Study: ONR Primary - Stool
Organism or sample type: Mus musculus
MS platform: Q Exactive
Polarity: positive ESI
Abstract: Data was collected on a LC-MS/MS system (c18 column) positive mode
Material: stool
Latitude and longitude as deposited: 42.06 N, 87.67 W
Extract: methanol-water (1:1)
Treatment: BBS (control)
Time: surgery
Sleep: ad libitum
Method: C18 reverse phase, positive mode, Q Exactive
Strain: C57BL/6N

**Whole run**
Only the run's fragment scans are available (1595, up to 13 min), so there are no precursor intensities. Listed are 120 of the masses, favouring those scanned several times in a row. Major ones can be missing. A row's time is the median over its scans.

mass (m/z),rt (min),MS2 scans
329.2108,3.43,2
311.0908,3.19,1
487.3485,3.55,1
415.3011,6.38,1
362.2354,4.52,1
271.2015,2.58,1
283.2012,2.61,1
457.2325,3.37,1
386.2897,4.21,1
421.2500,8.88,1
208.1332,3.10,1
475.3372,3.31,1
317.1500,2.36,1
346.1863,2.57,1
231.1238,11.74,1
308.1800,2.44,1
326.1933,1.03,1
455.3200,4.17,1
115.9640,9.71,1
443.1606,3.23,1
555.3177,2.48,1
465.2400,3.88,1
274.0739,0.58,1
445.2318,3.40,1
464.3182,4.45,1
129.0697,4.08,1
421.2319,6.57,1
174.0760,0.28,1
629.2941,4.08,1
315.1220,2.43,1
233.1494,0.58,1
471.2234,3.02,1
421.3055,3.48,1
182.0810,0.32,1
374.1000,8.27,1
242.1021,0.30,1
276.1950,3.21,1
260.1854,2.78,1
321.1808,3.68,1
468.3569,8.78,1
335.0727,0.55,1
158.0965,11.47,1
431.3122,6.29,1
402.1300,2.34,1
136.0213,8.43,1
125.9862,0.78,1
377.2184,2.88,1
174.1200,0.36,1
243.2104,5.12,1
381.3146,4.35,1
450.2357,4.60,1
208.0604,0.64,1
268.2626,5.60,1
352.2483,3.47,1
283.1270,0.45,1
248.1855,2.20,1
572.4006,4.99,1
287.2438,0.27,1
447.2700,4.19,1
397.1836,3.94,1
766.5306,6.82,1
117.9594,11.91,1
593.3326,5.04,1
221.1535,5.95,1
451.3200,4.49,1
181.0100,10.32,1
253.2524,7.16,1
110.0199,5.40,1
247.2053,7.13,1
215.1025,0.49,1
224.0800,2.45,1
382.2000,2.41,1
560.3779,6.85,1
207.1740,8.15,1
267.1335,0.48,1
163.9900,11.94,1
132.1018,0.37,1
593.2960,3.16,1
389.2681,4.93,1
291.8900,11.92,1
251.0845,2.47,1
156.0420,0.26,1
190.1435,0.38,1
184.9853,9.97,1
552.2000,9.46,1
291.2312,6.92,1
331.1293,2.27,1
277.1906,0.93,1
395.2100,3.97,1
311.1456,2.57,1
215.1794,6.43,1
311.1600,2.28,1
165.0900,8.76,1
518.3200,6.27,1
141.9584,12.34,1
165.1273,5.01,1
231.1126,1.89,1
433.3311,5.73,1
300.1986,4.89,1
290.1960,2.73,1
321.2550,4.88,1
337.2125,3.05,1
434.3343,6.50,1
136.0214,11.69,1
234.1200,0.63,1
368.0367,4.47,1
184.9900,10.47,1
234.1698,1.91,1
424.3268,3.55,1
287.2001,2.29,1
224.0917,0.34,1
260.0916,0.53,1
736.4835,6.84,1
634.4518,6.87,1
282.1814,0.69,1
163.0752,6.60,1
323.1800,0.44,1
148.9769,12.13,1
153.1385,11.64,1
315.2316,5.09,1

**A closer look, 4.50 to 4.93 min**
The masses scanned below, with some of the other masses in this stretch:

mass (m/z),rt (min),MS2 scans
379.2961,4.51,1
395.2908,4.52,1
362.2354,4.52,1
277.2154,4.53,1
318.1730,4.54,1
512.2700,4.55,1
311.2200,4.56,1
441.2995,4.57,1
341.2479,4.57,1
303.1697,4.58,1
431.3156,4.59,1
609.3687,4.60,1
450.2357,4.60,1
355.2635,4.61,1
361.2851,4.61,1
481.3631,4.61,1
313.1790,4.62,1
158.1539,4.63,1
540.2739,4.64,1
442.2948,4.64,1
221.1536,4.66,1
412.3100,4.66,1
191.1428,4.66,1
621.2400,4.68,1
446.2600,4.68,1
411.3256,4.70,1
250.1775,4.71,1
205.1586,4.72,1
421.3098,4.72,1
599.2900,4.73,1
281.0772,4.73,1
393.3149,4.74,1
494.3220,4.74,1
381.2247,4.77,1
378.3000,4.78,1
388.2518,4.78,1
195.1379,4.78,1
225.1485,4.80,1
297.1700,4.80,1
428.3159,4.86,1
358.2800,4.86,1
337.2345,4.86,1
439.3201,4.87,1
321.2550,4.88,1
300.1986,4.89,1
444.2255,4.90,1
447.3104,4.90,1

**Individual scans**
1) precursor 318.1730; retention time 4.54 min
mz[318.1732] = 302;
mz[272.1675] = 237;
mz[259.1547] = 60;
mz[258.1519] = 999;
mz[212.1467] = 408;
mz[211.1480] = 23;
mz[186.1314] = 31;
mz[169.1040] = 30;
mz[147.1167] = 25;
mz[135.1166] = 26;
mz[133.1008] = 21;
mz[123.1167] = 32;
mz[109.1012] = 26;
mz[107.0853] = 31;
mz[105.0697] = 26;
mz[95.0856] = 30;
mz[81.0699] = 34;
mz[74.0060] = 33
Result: C15H28NO4S+; most likely C15H27NO4S as [M+H]+. No structure assigned. Estimated probability 0.81. Likely class: Carboxylic acids and derivatives.
Assigned peaks:
m/z 318.1732 C15H28NO4S+ (precursor)
m/z 272.1675 C14H26NO2S+ (loss of CH2O2)
m/z 258.1519 C13H24NO2S+ (loss of C2H4O2)
m/z 212.1467 C12H22NS+ (loss of C3H6O4)

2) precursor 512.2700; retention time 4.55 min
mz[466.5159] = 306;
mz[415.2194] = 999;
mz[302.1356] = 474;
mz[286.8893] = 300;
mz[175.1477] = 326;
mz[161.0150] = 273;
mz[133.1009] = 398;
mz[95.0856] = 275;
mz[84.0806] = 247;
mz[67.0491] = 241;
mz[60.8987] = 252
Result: Best ion formula, uncertain: C26H39N3NaO6+. This scan alone may not settle the call. Estimated probability 0.73.
Assigned peaks:
m/z 415.2194 C21H32N2NaO5+ (loss of C5H7NO)
m/z 175.1477 C13H19+
m/z 133.1009 C10H13+
m/z 95.0856 C7H11+
m/z 84.0806 C5H10N+

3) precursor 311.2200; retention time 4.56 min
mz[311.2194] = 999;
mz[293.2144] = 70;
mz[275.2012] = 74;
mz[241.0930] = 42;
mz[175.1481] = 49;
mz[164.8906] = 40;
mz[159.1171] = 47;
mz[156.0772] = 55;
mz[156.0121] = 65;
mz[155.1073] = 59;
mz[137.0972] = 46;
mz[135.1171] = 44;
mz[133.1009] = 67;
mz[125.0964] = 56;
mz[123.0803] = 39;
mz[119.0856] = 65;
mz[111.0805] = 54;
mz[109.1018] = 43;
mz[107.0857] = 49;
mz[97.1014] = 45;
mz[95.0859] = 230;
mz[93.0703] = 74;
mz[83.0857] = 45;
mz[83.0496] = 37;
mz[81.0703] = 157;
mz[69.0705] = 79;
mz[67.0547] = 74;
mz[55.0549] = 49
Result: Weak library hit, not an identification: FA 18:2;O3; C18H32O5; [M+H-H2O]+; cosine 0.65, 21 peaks. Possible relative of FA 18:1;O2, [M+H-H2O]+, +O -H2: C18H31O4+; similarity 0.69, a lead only. Tentative formulas, best first: C18H31O4+, score 0.17. By mass alone: 135.1171 C10H15+, 133.1009 C10H13+, 125.0964 C8H13O+, 123.0803 C8H11O+, 119.0856 C9H11+, 111.0805 C7H11O+, 109.1018 C8H13+, 107.0857 C8H11+, 97.1014 C7H13+, 95.0859 C7H11+, 93.0703 C7H9+, 83.0857 C6H11+, 83.0496 C5H7O+, 81.0703 C6H9+, 69.0705 C5H9+, 67.0547 C5H7+.

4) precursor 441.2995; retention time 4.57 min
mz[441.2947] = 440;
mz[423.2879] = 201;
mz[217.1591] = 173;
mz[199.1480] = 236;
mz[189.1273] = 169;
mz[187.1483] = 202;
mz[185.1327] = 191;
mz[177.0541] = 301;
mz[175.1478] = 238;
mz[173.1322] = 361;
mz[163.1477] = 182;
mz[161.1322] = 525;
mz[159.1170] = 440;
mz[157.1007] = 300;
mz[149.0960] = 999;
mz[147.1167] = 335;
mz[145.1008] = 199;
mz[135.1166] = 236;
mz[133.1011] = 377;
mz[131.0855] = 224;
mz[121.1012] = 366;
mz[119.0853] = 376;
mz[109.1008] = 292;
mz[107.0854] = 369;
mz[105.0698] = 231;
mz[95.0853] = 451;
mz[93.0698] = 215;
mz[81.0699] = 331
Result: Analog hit: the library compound | COC(=O)C1(C)CCC2(C)CCC3(C)C(=C2C1)CC(=O)C1C2(C)CCC(=O)C(C)(C)C2CCC13C | [M+H]+ | delta -42.0470 | -C3H6. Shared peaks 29, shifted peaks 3. Ion C28H41O4+, neutral C28H40O4. The link is tentative.
Assigned peaks:
m/z 441.2947 C28H41O4+ (precursor)
m/z 423.2879 C28H39O3+ (loss of H2O)
m/z 217.1591 C15H21O+
m/z 199.1480 C15H19+
m/z 187.1483 C14H19+
m/z 175.1478 C13H19+
m/z 173.1322 C13H17+
m/z 163.1477 C12H19+
m/z 161.1322 C12H17+
m/z 159.1170 C12H15+
m/z 157.1007 C12H13+
m/z 149.0960 C10H13O+
m/z 147.1167 C11H15+
m/z 145.1008 C11H13+
m/z 135.1166 C10H15+
m/z 133.1011 C10H13+
m/z 131.0855 C10H11+
m/z 121.1012 C9H13+
m/z 119.0853 C9H11+
m/z 109.1008 C8H13+
m/z 107.0854 C8H11+
m/z 105.0698 C8H9+
m/z 95.0853 C7H11+
m/z 93.0698 C7H9+
m/z 81.0699 C6H9+

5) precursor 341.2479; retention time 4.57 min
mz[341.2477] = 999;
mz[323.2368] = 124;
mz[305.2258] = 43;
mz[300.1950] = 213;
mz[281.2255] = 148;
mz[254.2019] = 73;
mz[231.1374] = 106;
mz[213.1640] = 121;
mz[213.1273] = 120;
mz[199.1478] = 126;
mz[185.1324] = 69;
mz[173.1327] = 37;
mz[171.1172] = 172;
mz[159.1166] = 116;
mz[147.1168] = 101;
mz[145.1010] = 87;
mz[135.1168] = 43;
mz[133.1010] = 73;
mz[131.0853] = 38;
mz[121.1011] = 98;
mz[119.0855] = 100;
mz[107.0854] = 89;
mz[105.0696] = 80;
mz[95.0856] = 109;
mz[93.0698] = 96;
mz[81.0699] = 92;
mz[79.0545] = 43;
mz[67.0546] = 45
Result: C23H33O2+; most likely C23H36O4 as [M+H-2H2O]+. No structure assigned. Estimated probability 0.83. Likely class: Steroids and steroid derivatives.
Chance of each structure for C23H36O4 [M+H-2H2O]+:
CC(CC(=O)O)C1CCC2C3C=CC4CC(O)CCC4(C)C3CC(O)C12C: 8%
CC(CC(=O)O)C1C=CC2C3C(O)CC4CC(O)CCC4(C)C3CCC12C (in silico): 3%
none of these: 89%
Assigned peaks:
m/z 341.2477 C23H33O2+ (precursor)
m/z 323.2368 C23H31O+ (loss of H2O)
m/z 305.2258 C23H29+ (loss of 2 H2O)
m/z 281.2255 C21H29+ (loss of C2H4O2)
m/z 254.2019 C19H26+•
m/z 231.1374 C15H19O2+ (loss of C8H14)
m/z 213.1640 C16H21+ (loss of C7H12O2)
m/z 213.1273 C15H17O+ (loss of C8H16O)
m/z 199.1478 C15H19+ (loss of C8H14O2)
m/z 185.1324 C14H17+ (loss of C9H16O2)
m/z 173.1327 C13H17+ (loss of C10H16O2)
m/z 171.1172 C13H15+ (loss of C10H18O2)
m/z 159.1166 C12H15+ (loss of C11H18O2)
m/z 147.1168 C11H15+ (loss of C12H18O2)
m/z 145.1010 C11H13+ (loss of C12H20O2)
m/z 135.1168 C10H15+
m/z 133.1010 C10H13+
m/z 131.0853 C10H11+
m/z 121.1011 C9H13+
m/z 119.0855 C9H11+
m/z 107.0854 C8H11+
m/z 105.0696 C8H9+
m/z 95.0856 C7H11+
m/z 93.0698 C7H9+
m/z 81.0699 C6H9+
m/z 79.0545 C6H7+
m/z 67.0546 C5H7+

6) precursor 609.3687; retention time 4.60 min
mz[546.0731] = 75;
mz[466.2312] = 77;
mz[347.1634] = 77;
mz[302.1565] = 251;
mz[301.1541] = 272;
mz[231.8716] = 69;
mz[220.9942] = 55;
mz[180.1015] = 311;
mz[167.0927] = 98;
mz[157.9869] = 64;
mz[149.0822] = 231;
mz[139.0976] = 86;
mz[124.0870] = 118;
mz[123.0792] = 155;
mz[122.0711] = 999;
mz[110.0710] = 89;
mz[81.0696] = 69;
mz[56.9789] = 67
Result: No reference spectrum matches. No formula scored well. By mass alone: 167.0927 C7H11N4O+, 149.0822 C7H9N4+, 139.0976 C6H11N4+, 124.0870 C6H10N3+, 122.0711 C6H8N3+, 110.0710 C5H8N3+, 81.0696 C6H9+.

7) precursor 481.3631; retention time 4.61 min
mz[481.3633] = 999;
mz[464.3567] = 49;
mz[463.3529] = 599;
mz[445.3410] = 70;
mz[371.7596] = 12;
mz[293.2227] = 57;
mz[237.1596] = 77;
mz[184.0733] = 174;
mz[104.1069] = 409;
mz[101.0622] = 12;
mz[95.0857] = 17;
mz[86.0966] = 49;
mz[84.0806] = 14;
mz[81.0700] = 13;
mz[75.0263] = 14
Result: Ion C27H49N2O5+; neutral C27H48N2O5, RDBE 5; structure open.
Assigned peaks:
m/z 481.3633 C27H49N2O5+ (precursor)
m/z 463.3529 C27H47N2O4+ (loss of H2O)
m/z 445.3410 C27H45N2O3+ (loss of 2 H2O)
m/z 293.2227 C17H29N2O2+ (loss of C10H20O3)
m/z 237.1596 C13H21N2O2+
m/z 104.1069 C5H14NO+
m/z 86.0966 C5H12N+

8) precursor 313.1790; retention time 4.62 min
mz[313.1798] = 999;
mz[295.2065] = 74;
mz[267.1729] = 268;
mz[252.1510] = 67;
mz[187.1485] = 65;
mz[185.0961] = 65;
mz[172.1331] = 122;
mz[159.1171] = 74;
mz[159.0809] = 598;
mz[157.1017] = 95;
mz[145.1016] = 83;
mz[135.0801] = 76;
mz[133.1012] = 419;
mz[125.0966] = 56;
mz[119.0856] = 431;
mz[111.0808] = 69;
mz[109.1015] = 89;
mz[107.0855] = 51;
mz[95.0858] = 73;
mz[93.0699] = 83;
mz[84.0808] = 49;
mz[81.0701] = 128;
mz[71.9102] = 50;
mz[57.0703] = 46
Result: Ion formula C20H25O3+; adduct and structure open. This scan alone may not settle the call. Estimated probability 0.97.
Assigned peaks:
m/z 313.1798 C20H25O3+ (precursor)
m/z 252.1510 C18H20O+•
m/z 187.1485 C14H19+ (loss of C6H6O3)
m/z 185.0961 C13H13O+ (loss of C7H12O2)
m/z 159.1171 C12H15+ (loss of C8H10O3)
m/z 159.0809 C11H11O+ (loss of C9H14O2)
m/z 157.1017 C12H13+ (loss of C8H12O3)
m/z 145.1016 C11H13+ (loss of C9H12O3)
m/z 135.0801 C9H11O+ (loss of C11H14O2)
m/z 133.1012 C10H13+ (loss of C10H12O3)
m/z 125.0966 C8H13O+ (loss of C12H12O2)
m/z 119.0856 C9H11+ (loss of C11H14O3)
m/z 111.0808 C7H11O+
m/z 109.1015 C8H13+
m/z 107.0855 C8H11+
m/z 95.0858 C7H11+
m/z 93.0699 C7H9+
m/z 81.0701 C6H9+
m/z 57.0703 C4H9+

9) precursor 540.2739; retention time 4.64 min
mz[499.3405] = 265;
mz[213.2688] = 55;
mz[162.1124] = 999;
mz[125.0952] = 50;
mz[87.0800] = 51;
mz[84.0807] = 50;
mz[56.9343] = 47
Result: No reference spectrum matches. Tentative formulas, best first: C34H38NO5+, score 0.32. By mass alone: 162.1124 C7H16NO3+.

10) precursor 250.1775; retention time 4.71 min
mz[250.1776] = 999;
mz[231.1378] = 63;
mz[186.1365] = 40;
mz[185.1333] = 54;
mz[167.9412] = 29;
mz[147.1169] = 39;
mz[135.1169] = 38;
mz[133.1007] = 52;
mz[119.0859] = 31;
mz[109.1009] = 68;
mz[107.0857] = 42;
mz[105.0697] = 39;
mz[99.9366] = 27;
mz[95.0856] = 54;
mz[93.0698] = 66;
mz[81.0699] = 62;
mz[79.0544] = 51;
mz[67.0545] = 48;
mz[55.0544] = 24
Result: Ion formula C13H25NNaO2+; adduct and structure open. Another ion of the same compound would help confirm this. Estimated probability 0.97.
Assigned peaks:
m/z 250.1776 C13H25NNaO2+ (precursor)
m/z 147.1169 C11H15+
m/z 135.1169 C10H15+
m/z 133.1007 C10H13+
m/z 119.0859 C9H11+
m/z 109.1009 C8H13+ (loss of C5H12NNaO2)
m/z 107.0857 C8H11+
m/z 105.0697 C8H9+
m/z 95.0856 C7H11+ (loss of C6H14NNaO2)
m/z 93.0698 C7H9+
m/z 81.0699 C6H9+ (loss of C7H16NNaO2)
m/z 79.0544 C6H7+
m/z 67.0545 C5H7+ (loss of C8H18NNaO2)
m/z 55.0544 C4H7+ (loss of C9H18NNaO2)

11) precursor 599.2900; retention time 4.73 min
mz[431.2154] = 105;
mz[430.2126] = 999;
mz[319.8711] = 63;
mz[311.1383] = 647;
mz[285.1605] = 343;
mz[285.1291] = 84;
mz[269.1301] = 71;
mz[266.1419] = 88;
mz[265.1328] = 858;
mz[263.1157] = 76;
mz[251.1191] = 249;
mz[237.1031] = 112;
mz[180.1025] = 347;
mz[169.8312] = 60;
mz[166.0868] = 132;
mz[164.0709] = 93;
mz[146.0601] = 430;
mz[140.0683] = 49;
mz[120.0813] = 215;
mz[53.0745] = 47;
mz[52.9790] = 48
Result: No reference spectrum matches. No formula scored well. By mass alone: 166.0868 C9H12NO2+, 120.0813 C8H10N+. Often a marker: 120.0813 (phenylalanine immonium); isomers are possible.

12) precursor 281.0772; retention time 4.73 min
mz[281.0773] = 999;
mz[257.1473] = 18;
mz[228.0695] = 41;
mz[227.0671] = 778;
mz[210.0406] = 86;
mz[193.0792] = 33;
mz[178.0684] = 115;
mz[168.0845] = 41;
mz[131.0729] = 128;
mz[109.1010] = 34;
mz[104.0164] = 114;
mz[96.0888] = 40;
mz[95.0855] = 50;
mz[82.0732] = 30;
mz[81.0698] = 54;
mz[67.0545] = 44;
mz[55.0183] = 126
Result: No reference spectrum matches. Tentative formulas, best first: C13H17N2OS2+, score 0.71; C12H13N2O6+, score 0.09. Top candidate: [M+H]+ of C13H16N2OS2. Under C13H17N2OS2+: assigned ions: 227.0671 C10H15N2S2+, 210.0406 C10H12NS2+, 193.0792 C10H13N2S+, 178.0684 C10H12NS+, 168.0845 C9H14NS+, 109.1010 C8H13+, 104.0164 C3H6NOS+, 95.0855 C7H11+, 81.0698 C6H9+, 67.0545 C5H7+, 55.0183 C3H3O+.

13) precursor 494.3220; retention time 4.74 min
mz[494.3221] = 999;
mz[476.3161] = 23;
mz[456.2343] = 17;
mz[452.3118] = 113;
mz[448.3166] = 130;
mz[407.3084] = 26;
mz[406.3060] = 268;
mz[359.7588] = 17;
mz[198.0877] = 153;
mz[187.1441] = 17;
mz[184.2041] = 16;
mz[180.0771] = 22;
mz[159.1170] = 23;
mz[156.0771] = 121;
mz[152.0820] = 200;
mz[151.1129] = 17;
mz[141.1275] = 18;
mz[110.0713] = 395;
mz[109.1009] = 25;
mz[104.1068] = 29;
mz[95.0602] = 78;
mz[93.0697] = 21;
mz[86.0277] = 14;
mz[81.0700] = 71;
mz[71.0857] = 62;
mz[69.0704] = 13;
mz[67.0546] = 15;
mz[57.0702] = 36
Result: C26H44N3O6+; most likely C26H43N3O6 as [M+H]+. No structure assigned. Estimated probability 0.92. Likely class: Carboxylic acids and derivatives.
Chance of each structure for C26H43N3O6 [M+H]+:
CC(=O)N(C(=O)CCCCCCCCCCCCCCCCC(=O)O)C(Cc1cnc[nH]1)C(=O)O (in silico): 17%
none of these: 83%
Assigned peaks:
m/z 494.3221 C26H44N3O6+ (precursor)
m/z 452.3118 C24H42N3O5+ (loss of C2H2O)
m/z 448.3166 C25H42N3O4+ (loss of CH2O2)
m/z 406.3060 C23H40N3O3+ (loss of C3H4O3)
m/z 198.0877 C8H12N3O3+
m/z 187.1441 C9H19N2O2+
m/z 180.0771 C8H10N3O2+
m/z 159.1170 C12H15+
m/z 156.0771 C6H10N3O2+
m/z 152.0820 C7H10N3O+
m/z 141.1275 C9H17O+
m/z 110.0713 C5H8N3+
m/z 109.1009 C8H13+
m/z 104.1068 C5H14NO+
m/z 95.0602 C5H7N2+
m/z 93.0697 C7H9+
m/z 81.0700 C6H9+
m/z 71.0857 C5H11+
m/z 57.0702 C4H9+

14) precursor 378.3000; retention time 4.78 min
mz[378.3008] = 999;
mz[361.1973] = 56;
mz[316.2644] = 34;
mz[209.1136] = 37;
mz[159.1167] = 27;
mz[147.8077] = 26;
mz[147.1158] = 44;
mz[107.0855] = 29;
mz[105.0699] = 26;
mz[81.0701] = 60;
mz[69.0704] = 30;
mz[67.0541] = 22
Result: Ion formula C23H40NO3+; adduct and structure open. Estimated probability 0.99. Likely class: Steroids and steroid derivatives.
Assigned peaks:
m/z 378.3008 C23H40NO3+ (precursor)
m/z 316.2644 C21H34NO+ (loss of C2H6O2)
m/z 159.1167 C12H15+
m/z 147.1158 C11H15+
m/z 107.0855 C8H11+
m/z 105.0699 C8H9+
m/z 81.0701 C6H9+
m/z 69.0704 C5H9+
m/z 67.0541 C5H7+

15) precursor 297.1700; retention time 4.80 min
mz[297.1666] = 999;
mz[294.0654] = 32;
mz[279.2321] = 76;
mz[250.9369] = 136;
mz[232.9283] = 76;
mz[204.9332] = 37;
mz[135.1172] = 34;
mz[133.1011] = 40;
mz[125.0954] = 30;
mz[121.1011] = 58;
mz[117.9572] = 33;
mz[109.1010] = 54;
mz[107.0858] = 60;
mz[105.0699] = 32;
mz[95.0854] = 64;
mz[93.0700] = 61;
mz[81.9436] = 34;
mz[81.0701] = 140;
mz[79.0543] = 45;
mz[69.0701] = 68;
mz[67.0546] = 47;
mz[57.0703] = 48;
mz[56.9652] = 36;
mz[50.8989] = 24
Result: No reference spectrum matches. No formula scored well. Losses from the precursor: C6H10O5 to 135.1172. By mass alone: 135.1172 C10H15+, 133.1011 C10H13+, 121.1011 C9H13+, 109.1010 C8H13+, 107.0858 C8H11+, 105.0699 C8H9+, 95.0854 C7H11+, 93.0700 C7H9+, 81.0701 C6H9+, 79.0543 C6H7+, 69.0701 C5H9+, 67.0546 C5H7+, 57.0703 C4H9+.

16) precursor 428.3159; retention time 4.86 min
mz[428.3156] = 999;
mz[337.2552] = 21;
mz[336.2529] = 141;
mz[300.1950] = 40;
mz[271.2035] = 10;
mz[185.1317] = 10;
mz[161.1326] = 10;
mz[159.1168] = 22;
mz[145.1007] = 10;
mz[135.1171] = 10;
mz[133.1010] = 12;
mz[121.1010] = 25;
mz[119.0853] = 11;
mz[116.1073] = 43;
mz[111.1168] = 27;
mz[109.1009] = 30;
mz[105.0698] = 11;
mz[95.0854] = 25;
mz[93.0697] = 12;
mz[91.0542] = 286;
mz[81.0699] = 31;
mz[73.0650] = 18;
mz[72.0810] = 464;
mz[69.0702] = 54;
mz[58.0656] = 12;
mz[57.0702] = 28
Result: Ion formula C27H42NO3+; adduct and structure open. Estimated probability 1.00.
Assigned peaks:
m/z 428.3156 C27H42NO3+ (precursor)
m/z 336.2529 C20H34NO3+ (loss of C7H8)
m/z 300.1950 C19H26NO2+ (loss of C8H16O)
m/z 159.1168 C12H15+
m/z 121.1010 C9H13+
m/z 116.1073 C6H14NO+
m/z 111.1168 C8H15+
m/z 109.1009 C8H13+
m/z 95.0854 C7H11+
m/z 91.0542 C7H7+
m/z 81.0699 C6H9+
m/z 72.0810 C4H10N+
m/z 69.0702 C5H9+
m/z 57.0702 C4H9+

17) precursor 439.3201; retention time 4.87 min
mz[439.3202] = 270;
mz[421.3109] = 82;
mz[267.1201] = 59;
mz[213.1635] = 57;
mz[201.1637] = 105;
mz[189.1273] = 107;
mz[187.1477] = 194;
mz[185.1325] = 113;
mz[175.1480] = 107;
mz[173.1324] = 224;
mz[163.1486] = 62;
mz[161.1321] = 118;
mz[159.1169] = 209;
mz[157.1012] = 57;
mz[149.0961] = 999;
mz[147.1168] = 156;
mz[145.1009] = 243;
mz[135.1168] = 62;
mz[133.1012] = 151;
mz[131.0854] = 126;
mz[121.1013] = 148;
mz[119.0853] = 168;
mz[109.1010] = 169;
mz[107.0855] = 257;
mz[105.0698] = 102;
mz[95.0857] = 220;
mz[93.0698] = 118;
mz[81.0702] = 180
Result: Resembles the [M+H]+ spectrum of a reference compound (COC(=O)C1(C)CCC2(C)CCC3(C)C(=C2C1)CC(=O)C1C2(C)CCC(=O)C(C)(C)C2CCC13C, m/z 483.3469); the precursor differs by -C2H4O. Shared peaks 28, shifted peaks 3. Likely C29H42O3, observed as [M+H]+. The link is tentative.
Assigned peaks:
m/z 439.3202 C29H43O3+ (precursor)
m/z 421.3109 C29H41O2+ (loss of H2O)
m/z 189.1273 C13H17O+
m/z 187.1477 C14H19+
m/z 175.1480 C13H19+
m/z 173.1324 C13H17+
m/z 163.1486 C12H19+
m/z 161.1321 C12H17+
m/z 159.1169 C12H15+
m/z 157.1012 C12H13+
m/z 149.0961 C10H13O+
m/z 147.1168 C11H15+
m/z 145.1009 C11H13+
m/z 135.1168 C10H15+
m/z 133.1012 C10H13+
m/z 131.0854 C10H11+
m/z 121.1013 C9H13+
m/z 119.0853 C9H11+
m/z 109.1010 C8H13+
m/z 107.0855 C8H11+
m/z 105.0698 C8H9+
m/z 95.0857 C7H11+
m/z 93.0698 C7H9+
m/z 81.0702 C6H9+

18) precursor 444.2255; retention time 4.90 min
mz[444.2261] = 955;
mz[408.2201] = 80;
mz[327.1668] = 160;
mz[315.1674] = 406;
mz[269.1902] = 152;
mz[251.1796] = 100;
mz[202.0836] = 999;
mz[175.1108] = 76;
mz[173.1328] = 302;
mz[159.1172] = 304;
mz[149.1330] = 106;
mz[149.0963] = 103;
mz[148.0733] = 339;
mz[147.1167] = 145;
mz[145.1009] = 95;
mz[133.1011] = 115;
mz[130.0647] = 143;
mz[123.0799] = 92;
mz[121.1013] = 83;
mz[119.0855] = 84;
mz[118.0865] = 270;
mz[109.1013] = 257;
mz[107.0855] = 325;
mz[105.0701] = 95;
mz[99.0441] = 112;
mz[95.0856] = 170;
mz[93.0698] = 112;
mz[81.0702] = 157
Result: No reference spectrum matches. Tentative formulas, best first: C20H35N3O6P+, score 0.15; C25H31N3NaO3+, score 0.09. By mass alone: 173.1328 C13H17+, 159.1172 C12H15+, 149.1330 C11H17+, 149.0963 C10H13O+, 147.1167 C11H15+, 145.1009 C11H13+, 133.1011 C10H13+, 130.0647 C9H8N+, 121.1013 C9H13+, 119.0855 C9H11+, 118.0865 C5H12NO2+, 109.1013 C8H13+, 107.0855 C8H11+, 105.0701 C8H9+, 99.0441 C5H7O2+, 95.0856 C7H11+, 93.0698 C7H9+, 81.0702 C6H9+.

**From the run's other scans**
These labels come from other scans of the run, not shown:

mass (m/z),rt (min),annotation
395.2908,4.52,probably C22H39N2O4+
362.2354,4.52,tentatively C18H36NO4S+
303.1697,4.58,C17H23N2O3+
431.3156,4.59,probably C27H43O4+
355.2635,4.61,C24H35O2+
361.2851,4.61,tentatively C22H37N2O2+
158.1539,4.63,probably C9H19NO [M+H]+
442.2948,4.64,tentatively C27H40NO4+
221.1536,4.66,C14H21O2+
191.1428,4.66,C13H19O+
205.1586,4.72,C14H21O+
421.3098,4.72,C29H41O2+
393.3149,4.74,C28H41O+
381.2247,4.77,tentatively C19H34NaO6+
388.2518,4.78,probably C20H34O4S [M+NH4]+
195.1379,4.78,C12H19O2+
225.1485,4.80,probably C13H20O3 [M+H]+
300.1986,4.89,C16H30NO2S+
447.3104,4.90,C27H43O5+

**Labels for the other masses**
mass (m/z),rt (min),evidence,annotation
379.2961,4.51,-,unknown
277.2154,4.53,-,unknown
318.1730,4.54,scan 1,probably C15H27NO4S [M+H]+
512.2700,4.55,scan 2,tentatively C26H39N3NaO6+
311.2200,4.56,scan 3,unknown
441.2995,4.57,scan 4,probably C28H40O4 [M+H]+
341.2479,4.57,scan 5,probably C23H36O4 [M+H-2H2O]+
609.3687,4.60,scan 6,unknown
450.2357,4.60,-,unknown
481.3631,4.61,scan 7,C27H49N2O5+
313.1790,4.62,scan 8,probably C20H25O3+
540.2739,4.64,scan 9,unknown
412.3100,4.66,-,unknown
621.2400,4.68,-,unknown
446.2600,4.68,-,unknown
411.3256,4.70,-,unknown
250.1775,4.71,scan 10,probably C13H25NNaO2+
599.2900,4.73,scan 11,unknown
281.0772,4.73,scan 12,unknown
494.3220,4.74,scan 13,probably C26H43N3O6 [M+H]+
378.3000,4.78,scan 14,C23H40NO3+
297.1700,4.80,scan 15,unknown
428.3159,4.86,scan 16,C27H42NO3+
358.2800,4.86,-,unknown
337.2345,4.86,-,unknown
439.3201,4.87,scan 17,probably C29H42O3 [M+H]+
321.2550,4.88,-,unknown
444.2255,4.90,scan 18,unknown